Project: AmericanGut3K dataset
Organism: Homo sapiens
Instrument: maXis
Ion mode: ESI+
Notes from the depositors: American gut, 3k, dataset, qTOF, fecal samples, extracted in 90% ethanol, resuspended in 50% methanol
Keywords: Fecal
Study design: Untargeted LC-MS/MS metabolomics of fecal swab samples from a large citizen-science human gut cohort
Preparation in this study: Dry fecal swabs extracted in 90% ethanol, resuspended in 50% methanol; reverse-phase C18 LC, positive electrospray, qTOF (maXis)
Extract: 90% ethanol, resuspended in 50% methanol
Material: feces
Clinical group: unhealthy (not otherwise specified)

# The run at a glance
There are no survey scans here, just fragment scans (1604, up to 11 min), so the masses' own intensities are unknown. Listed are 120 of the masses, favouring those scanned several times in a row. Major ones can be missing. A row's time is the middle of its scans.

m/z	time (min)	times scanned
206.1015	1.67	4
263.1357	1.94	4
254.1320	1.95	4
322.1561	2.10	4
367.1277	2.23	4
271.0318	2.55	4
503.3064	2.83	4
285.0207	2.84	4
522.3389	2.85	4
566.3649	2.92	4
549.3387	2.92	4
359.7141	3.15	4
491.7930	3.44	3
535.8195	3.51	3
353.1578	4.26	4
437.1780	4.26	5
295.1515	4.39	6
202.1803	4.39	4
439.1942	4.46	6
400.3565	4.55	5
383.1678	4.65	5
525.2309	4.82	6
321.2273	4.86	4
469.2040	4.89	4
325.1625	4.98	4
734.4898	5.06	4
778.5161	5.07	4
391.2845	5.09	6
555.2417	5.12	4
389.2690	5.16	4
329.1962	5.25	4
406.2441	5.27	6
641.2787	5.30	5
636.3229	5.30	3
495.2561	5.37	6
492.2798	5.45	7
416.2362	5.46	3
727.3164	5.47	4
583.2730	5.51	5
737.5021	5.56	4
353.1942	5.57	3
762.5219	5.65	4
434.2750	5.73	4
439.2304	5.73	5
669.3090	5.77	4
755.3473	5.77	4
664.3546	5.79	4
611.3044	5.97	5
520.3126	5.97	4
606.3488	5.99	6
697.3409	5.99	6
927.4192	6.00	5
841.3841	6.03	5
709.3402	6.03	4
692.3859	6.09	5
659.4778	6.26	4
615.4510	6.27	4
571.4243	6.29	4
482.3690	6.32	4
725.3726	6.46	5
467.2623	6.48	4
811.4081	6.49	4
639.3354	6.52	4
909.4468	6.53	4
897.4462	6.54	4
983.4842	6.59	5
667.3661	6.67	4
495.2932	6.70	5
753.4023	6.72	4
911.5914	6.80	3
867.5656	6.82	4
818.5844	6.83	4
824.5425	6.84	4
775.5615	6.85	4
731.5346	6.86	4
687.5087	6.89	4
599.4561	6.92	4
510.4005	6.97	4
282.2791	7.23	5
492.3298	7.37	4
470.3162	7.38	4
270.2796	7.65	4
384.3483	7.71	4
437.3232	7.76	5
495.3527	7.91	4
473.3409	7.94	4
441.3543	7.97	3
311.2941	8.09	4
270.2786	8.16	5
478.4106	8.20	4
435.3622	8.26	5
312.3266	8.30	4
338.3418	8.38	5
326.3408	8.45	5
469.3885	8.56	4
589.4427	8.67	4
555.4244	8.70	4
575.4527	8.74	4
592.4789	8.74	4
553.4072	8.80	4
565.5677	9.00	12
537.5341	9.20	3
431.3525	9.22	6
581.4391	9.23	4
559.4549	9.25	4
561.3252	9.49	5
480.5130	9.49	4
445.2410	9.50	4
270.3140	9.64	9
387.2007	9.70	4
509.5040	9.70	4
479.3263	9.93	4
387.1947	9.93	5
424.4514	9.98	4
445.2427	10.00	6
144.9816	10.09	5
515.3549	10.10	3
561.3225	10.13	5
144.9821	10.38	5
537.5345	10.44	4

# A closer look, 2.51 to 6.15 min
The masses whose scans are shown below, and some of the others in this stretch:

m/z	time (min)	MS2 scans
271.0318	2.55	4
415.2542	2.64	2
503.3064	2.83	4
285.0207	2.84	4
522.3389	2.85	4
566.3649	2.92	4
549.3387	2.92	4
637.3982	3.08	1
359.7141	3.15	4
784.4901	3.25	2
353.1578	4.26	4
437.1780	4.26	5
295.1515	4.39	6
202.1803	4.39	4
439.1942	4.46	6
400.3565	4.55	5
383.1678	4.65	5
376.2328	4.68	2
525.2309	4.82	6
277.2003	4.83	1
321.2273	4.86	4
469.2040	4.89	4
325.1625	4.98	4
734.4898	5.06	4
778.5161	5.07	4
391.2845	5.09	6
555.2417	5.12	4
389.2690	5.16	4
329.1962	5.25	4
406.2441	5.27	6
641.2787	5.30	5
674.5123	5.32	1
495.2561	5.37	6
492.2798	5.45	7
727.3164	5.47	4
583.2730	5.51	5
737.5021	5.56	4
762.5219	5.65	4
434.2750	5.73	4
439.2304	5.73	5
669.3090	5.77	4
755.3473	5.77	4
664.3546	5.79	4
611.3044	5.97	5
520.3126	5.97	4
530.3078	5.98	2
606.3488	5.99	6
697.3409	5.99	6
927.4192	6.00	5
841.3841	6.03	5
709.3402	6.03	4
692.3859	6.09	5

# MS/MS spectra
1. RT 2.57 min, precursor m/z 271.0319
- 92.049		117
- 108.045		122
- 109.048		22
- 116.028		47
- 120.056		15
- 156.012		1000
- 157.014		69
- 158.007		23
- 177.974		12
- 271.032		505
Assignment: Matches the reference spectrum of sulfamethizole. Formula C9H10N4O2S2, ion [M+H]+, structure Cc1nnc(NS(=O)(=O)c2ccc(N)cc2)s1.
Peak formulas, by exact mass: 271.032 precursor; 156.012 C6H6NO2S+ from *S(=O)(=O)c1ccc(N)cc1; 116.028 C3H6N3S+; 108.045 C6H6NO+; 92.049 C6H6N+ from *c1ccc(N)cc1

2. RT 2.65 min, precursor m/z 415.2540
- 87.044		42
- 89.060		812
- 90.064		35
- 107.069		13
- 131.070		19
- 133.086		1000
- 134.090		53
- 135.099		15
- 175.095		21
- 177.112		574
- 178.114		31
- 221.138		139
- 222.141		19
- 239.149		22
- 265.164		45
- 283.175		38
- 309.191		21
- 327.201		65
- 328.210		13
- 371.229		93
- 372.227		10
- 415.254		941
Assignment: [M+H]+, C18H38O10, O(CCOCCO)CCOCCOCCOCCOCCOCCOCCO, Nonaethylene glycol [level 2].
Peak formulas, by exact mass: 415.254 precursor; 371.229 C16H35O9+; 327.201 C14H31O8+ from *OCCOCCOCCOCCOCCOCCOCCO; 309.191 C14H29O7+ from *CCOCCOCCOCCOCCOCCOCCO; 283.175 C12H27O7+ from *OCCOCCOCCOCCOCCOCCO; 265.164 C12H25O6+ from *CCOCCOCCOCCOCCOCCO; 239.149 C10H23O6+ from *OCCOCCOCCOCCOCCO; 221.138 C10H21O5+ from *CCOCCOCCOCCOCCO; 177.112 C8H17O4+ from *CCOCCOCCOCCO; 175.095 C8H15O4+; 131.070 C6H11O3+; 107.069 C4H11O3+ from *OCCOCCO; 89.060 C4H9O2+ from *CCOCCO; 87.044 C4H7O2+

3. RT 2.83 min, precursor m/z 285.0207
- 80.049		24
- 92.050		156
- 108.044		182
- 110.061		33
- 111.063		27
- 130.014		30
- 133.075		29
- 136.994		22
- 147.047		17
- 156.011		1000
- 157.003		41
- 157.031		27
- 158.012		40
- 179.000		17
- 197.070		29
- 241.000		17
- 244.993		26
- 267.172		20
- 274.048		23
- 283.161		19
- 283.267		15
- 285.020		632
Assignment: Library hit: Sulfachloropyridazine; C10H9ClN4O2S; [M+H]+; Nc1ccc(S(=O)(=O)Nc2ccc(Cl)nn2)cc1. Class: Benzenoids > Benzene and substituted derivatives.
Peak formulas, by exact mass: 285.020 precursor; 156.011 C6H6NO2S+ from *S(=O)(=O)c1ccc(N)cc1; 110.061 C6H8NO+; 108.044 C6H6NO+

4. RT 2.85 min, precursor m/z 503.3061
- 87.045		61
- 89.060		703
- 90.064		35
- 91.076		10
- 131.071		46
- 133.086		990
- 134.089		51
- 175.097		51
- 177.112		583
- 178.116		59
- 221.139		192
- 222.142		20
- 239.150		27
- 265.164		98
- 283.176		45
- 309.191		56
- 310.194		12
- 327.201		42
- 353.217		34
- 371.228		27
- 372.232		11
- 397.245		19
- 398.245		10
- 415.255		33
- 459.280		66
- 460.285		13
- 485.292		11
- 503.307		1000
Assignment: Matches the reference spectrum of undecaethylene glycol. Formula C22H46O12, ion [M+H]+, structure O(CCOCCOCCOCCOCCO)CCOCCOCCOCCOCCOCCO.
Peak formulas, by exact mass: 503.307 precursor; 459.280 C20H43O11+; 327.201 C14H31O8+ from *OCCOCCOCCOCCOCCOCCOCCO; 283.176 C12H27O7+ from *OCCOCCOCCOCCOCCOCCO; 265.164 C12H25O6+ from *CCOCCOCCOCCOCCOCCO; 221.139 C10H21O5+ from *CCOCCOCCOCCOCCO; 177.112 C8H17O4+ from *CCOCCOCCOCCO; 89.060 C4H9O2+ from *CCOCCO; 87.045 C4H7O2+

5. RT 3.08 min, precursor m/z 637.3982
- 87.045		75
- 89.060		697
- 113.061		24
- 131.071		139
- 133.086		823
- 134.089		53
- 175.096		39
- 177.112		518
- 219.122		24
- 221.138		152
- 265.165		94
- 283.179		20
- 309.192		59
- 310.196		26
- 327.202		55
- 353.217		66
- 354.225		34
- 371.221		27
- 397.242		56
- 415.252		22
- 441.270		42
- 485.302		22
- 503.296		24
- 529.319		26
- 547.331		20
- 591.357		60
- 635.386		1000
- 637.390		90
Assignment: Low-mass fragments fit 131.071 C6H11O3+, 89.060 C4H9O2+. Possible markers: 89.060 (polyethylene glycol unit). No confident formula. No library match.

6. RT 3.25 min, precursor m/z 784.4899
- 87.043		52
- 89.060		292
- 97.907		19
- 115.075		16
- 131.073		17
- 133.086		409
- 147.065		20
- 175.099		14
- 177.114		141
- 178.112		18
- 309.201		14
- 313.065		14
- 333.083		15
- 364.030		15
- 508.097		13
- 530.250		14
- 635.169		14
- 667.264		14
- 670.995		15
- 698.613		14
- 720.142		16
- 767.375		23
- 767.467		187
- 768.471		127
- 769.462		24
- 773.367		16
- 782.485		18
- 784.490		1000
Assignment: Composition C34H74NO18+; not identified further. Likely class: Organooxygen compounds.
Peak formulas, by exact mass: 767.467 C34H71O18+; 177.114 C11H15NO+•; 147.065 C6H11O4+; 89.060 C4H9O2+; 87.043 C4H7O2+

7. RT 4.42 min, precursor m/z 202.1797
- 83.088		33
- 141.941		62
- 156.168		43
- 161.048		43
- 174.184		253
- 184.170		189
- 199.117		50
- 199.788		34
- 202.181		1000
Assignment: Likely formula C11H23NO2 ([M+H]+, ion C11H24NO2+).
Peak formulas, by exact mass: 202.181 precursor; 184.170 C11H22NO+; 174.184 C10H24NO+
Ranked candidates for C11H23NO2 [M+H]+: 11-aminoundecanoicacid, NCCCCCCCCCCC(=O)O, p=0.36; other, p=0.64

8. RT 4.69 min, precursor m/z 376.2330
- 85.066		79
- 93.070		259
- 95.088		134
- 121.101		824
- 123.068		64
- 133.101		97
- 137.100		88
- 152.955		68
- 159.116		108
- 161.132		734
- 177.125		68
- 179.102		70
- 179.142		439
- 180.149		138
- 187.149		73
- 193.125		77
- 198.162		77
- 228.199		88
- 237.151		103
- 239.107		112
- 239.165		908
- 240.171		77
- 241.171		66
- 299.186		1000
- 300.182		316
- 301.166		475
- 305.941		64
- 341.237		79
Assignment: Likely formula C18H30O7 ([M+NH4]+, ion C18H34NO7+).
Peak formulas, by exact mass: 301.166 C15H25O6+; 299.186 C16H27O5+; 239.165 C14H23O3+; 187.149 C14H19+; 179.142 C12H19O+; 161.132 C12H17+; 159.116 C12H15+; 121.101 C9H13+; 93.070 C7H9+

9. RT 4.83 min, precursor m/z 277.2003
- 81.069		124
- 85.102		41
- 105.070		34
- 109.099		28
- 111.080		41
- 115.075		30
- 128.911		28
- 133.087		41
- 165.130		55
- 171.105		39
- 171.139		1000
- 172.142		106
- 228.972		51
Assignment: Likely formula C14H28O5 ([M+H]+, ion C14H29O5+). Likely class: Fatty Acyls.
Peak formulas, by exact mass: 171.139 C10H19O2+; 111.080 C7H11O+; 85.102 C6H13+; 81.069 C6H9+
Ranked candidates for C14H28O5 [M+H]+: 2-[2-(2-hydroxyethoxy)ethoxy]ethyl octanoate, CCCCCCCC(=O)OCCOCCOCCO, p=0.46; 2-[2-(2-hydroxyethoxy)ethoxy]ethyl 2-ethylhexanoate, CCCCC(CC)C(=O)OCCOCCOCCO, p=0.03; other, p=0.51

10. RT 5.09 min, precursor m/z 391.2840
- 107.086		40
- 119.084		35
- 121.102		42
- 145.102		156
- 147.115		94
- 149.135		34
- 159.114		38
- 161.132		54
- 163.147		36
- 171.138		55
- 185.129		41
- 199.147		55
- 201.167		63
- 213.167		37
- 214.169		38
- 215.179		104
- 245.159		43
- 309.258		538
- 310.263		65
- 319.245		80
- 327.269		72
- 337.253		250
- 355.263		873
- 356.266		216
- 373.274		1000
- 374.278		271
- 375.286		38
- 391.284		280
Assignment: Tentative: 12-Ketolithocholic acid (C24H38O4, [M+H]+), CC(CCC(=O)O)C1CCC2C3CCC4CC(O)CCC4(C)C3CC(=O)C12C, or a close isomer.
Peak formulas, by exact mass: 391.284 precursor; 373.274 C24H37O3+; 355.263 C24H35O2+; 337.253 C24H33O+; 327.269 C23H35O+; 309.258 C23H33+; 215.179 C16H23+; 199.147 C15H19+; 161.132 C12H17+

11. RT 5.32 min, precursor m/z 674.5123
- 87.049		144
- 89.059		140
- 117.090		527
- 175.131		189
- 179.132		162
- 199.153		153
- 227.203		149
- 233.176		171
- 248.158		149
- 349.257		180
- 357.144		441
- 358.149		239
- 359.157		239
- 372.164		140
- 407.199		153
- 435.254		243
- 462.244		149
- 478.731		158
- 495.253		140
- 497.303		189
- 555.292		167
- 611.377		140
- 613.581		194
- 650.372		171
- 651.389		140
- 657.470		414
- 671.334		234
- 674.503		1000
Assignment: Low-mass fragments fit 89.059 C4H9O2+. Possible markers: 89.059 (polyethylene glycol unit). No confident formula. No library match.

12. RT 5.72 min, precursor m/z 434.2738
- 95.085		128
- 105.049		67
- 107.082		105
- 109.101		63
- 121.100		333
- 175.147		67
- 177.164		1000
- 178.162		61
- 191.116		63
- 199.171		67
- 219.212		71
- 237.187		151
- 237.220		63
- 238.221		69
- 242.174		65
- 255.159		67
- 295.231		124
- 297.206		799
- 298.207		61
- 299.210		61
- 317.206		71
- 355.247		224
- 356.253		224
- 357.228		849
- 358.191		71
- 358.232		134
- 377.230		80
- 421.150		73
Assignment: Likely formula C21H36O8 ([M+NH4]+, ion C21H40NO8+). Likely class: Carboxylic acids and derivatives.
Peak formulas, by exact mass: 357.228 C19H33O6+; 355.247 C20H35O5+; 297.206 C17H29O4+; 255.159 C14H23O4+; 242.174 C13H24NO3+; 237.220 C16H29O+; 177.164 C13H21+; 175.147 C13H19+; 121.100 C9H13+; 109.101 C8H13+; 95.085 C7H11+
Ranked candidates for C21H36O8 [M+NH4]+: [7-acetyloxy-4,4-bis(3-acetyloxypropyl)heptyl] acetate, CC(=O)OCCCC(CCCOC(C)=O)(CCCOC(C)=O)CCCOC(C)=O, p=0.07; [(2S,3S,4R)-2,3,4-triacetyloxytridecyl] acetate, CCCCCCCCCC(OC(C)=O)C(OC(C)=O)C(COC(C)=O)OC(C)=O, p=0.05; other, p=0.88

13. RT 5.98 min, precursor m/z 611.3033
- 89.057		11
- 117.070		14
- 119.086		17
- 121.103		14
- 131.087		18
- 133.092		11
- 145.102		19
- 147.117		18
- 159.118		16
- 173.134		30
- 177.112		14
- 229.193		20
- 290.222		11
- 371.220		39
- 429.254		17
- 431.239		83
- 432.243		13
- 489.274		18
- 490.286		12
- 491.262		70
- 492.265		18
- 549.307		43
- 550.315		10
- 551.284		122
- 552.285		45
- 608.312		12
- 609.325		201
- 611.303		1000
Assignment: Ion formula probably C29H48NaO12+. This scan alone may not settle the call.
Peak formulas, by exact mass: 611.303 precursor; 431.239 C23H36NaO6+; 371.220 C21H32NaO4+; 177.112 C8H17O4+; 147.117 C11H15+; 119.086 C9H11+; 117.070 C9H9+

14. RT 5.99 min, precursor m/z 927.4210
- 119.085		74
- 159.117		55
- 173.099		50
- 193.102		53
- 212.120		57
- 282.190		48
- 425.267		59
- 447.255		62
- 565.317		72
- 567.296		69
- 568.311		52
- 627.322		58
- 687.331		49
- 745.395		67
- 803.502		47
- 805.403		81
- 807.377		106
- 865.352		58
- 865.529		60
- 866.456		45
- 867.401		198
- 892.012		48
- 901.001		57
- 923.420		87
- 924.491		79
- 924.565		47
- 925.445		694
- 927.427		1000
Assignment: Neutral losses: C2H4O2 to 867.401. Low-mass fragments fit 159.117 C12H15+, 119.085 C9H11+. No confident formula. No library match.

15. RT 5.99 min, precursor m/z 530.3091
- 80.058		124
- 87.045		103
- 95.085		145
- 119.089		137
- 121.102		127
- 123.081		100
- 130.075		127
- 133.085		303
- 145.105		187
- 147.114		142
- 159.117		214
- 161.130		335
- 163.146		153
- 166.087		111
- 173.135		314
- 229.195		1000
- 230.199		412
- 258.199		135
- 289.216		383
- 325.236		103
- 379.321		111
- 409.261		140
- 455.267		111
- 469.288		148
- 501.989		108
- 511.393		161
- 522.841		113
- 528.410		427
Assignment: Ion formula probably C28H45NNaO7+.
Peak formulas, by exact mass: 409.261 C26H35NO3+•; 379.321 C24H43O3+; 289.216 C19H29O2+; 229.195 C17H25+; 166.087 C9H12NO2+; 159.117 C12H15+; 123.081 C8H11O+; 121.102 C9H13+; 95.085 C7H11+; 87.045 C4H7O2+

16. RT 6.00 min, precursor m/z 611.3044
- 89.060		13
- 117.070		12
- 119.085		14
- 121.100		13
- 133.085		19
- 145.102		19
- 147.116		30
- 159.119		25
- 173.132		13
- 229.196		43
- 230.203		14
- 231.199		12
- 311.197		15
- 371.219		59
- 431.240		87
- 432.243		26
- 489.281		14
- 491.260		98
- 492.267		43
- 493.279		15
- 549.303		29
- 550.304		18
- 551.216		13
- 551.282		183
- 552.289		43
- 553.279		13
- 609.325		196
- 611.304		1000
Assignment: Ion formula probably C29H48NaO12+. This scan alone may not settle the call.
Peak formulas, by exact mass: 611.304 precursor; 551.282 C27H44NaO10+; 549.303 C28H46NaO9+; 492.267 C25H41NaO8+•; 431.240 C23H36NaO6+; 371.219 C21H32NaO4+; 311.197 C19H28NaO2+; 229.196 C17H25+; 173.132 C13H17+; 147.116 C11H15+; 121.100 C9H13+; 119.085 C9H11+; 117.070 C9H9+; 89.060 C4H9O2+

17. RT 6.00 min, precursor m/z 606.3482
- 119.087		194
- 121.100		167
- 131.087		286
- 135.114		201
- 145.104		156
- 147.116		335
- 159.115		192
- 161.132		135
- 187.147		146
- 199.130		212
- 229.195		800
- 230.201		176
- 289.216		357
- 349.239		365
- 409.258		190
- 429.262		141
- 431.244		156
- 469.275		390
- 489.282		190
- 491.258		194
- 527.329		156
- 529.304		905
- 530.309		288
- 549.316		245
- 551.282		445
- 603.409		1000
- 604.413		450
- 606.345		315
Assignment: Ion formula probably C29H52NO12+. This scan alone may not settle the call.

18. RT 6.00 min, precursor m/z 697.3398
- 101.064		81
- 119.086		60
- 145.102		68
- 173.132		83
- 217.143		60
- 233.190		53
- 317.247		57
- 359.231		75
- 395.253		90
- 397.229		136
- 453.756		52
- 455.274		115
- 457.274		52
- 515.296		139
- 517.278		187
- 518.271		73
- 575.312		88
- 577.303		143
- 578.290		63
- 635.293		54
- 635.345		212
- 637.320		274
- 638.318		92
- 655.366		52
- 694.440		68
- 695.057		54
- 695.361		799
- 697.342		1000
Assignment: Ion formula probably C33H54NaO14+.

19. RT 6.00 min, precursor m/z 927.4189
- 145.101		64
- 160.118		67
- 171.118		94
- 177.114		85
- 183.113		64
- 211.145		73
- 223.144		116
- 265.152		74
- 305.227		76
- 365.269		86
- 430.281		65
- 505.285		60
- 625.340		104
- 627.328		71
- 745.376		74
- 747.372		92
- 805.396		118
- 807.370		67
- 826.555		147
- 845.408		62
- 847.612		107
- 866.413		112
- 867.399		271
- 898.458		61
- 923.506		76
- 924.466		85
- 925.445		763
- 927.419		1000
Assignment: Neutral losses: C2H4O2 to 867.399. Low-mass fragments fit 145.101 C11H13+. No confident formula. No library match.

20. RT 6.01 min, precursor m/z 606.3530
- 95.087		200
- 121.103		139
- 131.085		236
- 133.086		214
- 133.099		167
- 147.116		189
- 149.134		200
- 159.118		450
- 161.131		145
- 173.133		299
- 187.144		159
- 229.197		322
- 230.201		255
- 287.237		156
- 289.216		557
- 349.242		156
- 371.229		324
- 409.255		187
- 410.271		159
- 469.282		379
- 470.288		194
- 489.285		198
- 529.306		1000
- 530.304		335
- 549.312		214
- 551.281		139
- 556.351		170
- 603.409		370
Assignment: Low-mass fragments fit 173.133 C13H17+, 161.131 C12H17+, 147.116 C11H15+, 131.085 C10H11+. No confident formula. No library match.

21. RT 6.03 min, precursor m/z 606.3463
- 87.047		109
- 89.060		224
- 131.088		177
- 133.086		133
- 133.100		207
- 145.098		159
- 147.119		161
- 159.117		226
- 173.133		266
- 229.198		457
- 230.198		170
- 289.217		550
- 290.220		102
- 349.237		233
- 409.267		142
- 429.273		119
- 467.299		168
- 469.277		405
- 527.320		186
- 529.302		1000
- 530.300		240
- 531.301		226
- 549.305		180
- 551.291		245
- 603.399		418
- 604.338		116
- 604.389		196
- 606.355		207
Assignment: Ion formula probably C29H52NO12+. This scan alone may not settle the call.
Peak formulas, by exact mass: 551.291 C25H45NO12+•; 531.301 C26H45NO10+•; 529.302 C27H45O10+; 527.320 C28H47O9+; 469.277 C25H41O8+; 467.299 C26H43O7+; 429.273 C22H39NO7+•; 349.237 C21H33O4+; 289.217 C19H29O2+; 173.133 C13H17+; 159.117 C12H15+; 89.060 C4H9O2+

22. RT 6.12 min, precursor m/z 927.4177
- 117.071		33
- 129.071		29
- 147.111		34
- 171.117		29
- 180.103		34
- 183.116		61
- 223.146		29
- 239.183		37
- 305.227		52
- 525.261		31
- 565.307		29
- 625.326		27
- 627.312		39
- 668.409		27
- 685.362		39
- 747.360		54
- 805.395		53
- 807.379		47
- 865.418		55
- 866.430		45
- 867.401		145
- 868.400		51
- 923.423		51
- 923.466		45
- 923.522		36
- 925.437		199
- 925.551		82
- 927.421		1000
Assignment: Low-mass fragments fit 171.117 C13H15+, 117.071 C9H9+. No confident formula. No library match.

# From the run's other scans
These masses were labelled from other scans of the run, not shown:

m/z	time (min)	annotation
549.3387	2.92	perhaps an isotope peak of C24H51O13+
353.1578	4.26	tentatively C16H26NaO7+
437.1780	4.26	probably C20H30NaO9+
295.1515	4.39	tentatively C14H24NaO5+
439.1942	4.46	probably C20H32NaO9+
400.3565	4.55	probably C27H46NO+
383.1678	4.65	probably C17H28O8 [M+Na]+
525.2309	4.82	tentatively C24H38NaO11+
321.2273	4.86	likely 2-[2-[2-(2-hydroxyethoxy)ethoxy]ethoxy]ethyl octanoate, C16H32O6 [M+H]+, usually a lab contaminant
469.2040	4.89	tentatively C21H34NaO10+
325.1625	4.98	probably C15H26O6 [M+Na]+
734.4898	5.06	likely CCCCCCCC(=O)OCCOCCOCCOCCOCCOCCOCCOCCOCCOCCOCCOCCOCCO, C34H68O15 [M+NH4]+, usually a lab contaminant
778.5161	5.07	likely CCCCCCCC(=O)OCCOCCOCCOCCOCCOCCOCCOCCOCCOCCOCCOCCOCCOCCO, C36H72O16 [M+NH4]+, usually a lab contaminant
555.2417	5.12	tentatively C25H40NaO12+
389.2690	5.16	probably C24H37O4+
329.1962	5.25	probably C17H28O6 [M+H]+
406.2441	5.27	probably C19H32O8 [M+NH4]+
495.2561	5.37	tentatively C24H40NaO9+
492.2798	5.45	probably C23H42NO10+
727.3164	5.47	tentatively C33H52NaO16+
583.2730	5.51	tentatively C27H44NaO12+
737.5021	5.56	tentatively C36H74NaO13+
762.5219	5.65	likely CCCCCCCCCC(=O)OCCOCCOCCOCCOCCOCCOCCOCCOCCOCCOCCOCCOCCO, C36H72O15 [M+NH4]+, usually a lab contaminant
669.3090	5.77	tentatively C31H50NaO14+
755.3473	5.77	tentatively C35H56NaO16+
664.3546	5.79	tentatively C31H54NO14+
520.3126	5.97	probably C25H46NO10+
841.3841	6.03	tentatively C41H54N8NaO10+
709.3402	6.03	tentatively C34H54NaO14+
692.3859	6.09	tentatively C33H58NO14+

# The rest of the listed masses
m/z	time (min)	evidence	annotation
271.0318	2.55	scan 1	putatively sulfamethizole, C9H10N4O2S2 [M+H]+, often an added standard
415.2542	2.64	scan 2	putatively Nonaethylene glycol, C18H38O10 [M+H]+, usually a lab contaminant
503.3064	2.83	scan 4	putatively undecaethylene glycol, C22H46O12 [M+H]+, usually a lab contaminant
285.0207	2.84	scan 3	putatively Sulfachloropyridazine, C10H9ClN4O2S [M+H]+, often an added standard
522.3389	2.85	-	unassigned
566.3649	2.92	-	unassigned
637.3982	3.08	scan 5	unassigned
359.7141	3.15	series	likely a PEG-type polymer or detergent, one of a series 44.026 Da apart in neutral mass
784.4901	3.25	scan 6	C34H74NO18+
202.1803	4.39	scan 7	probably C11H23NO2 [M+H]+
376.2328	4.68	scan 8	probably C18H30O7 [M+NH4]+
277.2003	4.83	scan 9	probably C14H28O5 [M+H]+
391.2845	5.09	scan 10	tentatively 12-Ketolithocholic acid or an isomer, C24H38O4 [M+H]+
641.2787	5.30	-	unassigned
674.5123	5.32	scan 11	unassigned
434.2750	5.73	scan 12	probably C21H36O8 [M+NH4]+
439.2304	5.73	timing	probably [M+Na]+ of the molecule that gives 434.2750 (C21H36O8)
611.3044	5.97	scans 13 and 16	tentatively C29H48NaO12+
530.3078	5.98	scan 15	tentatively C28H45NNaO7+
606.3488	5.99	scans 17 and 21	tentatively C29H52NO12+
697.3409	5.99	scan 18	tentatively C33H54NaO14+
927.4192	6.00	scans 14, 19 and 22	unassigned

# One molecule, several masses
- At 5.73 min, 2 masses probably come from one molecule, C21H36O8: 434.2750 [M+NH4]+ and 439.2304 [M+Na]+.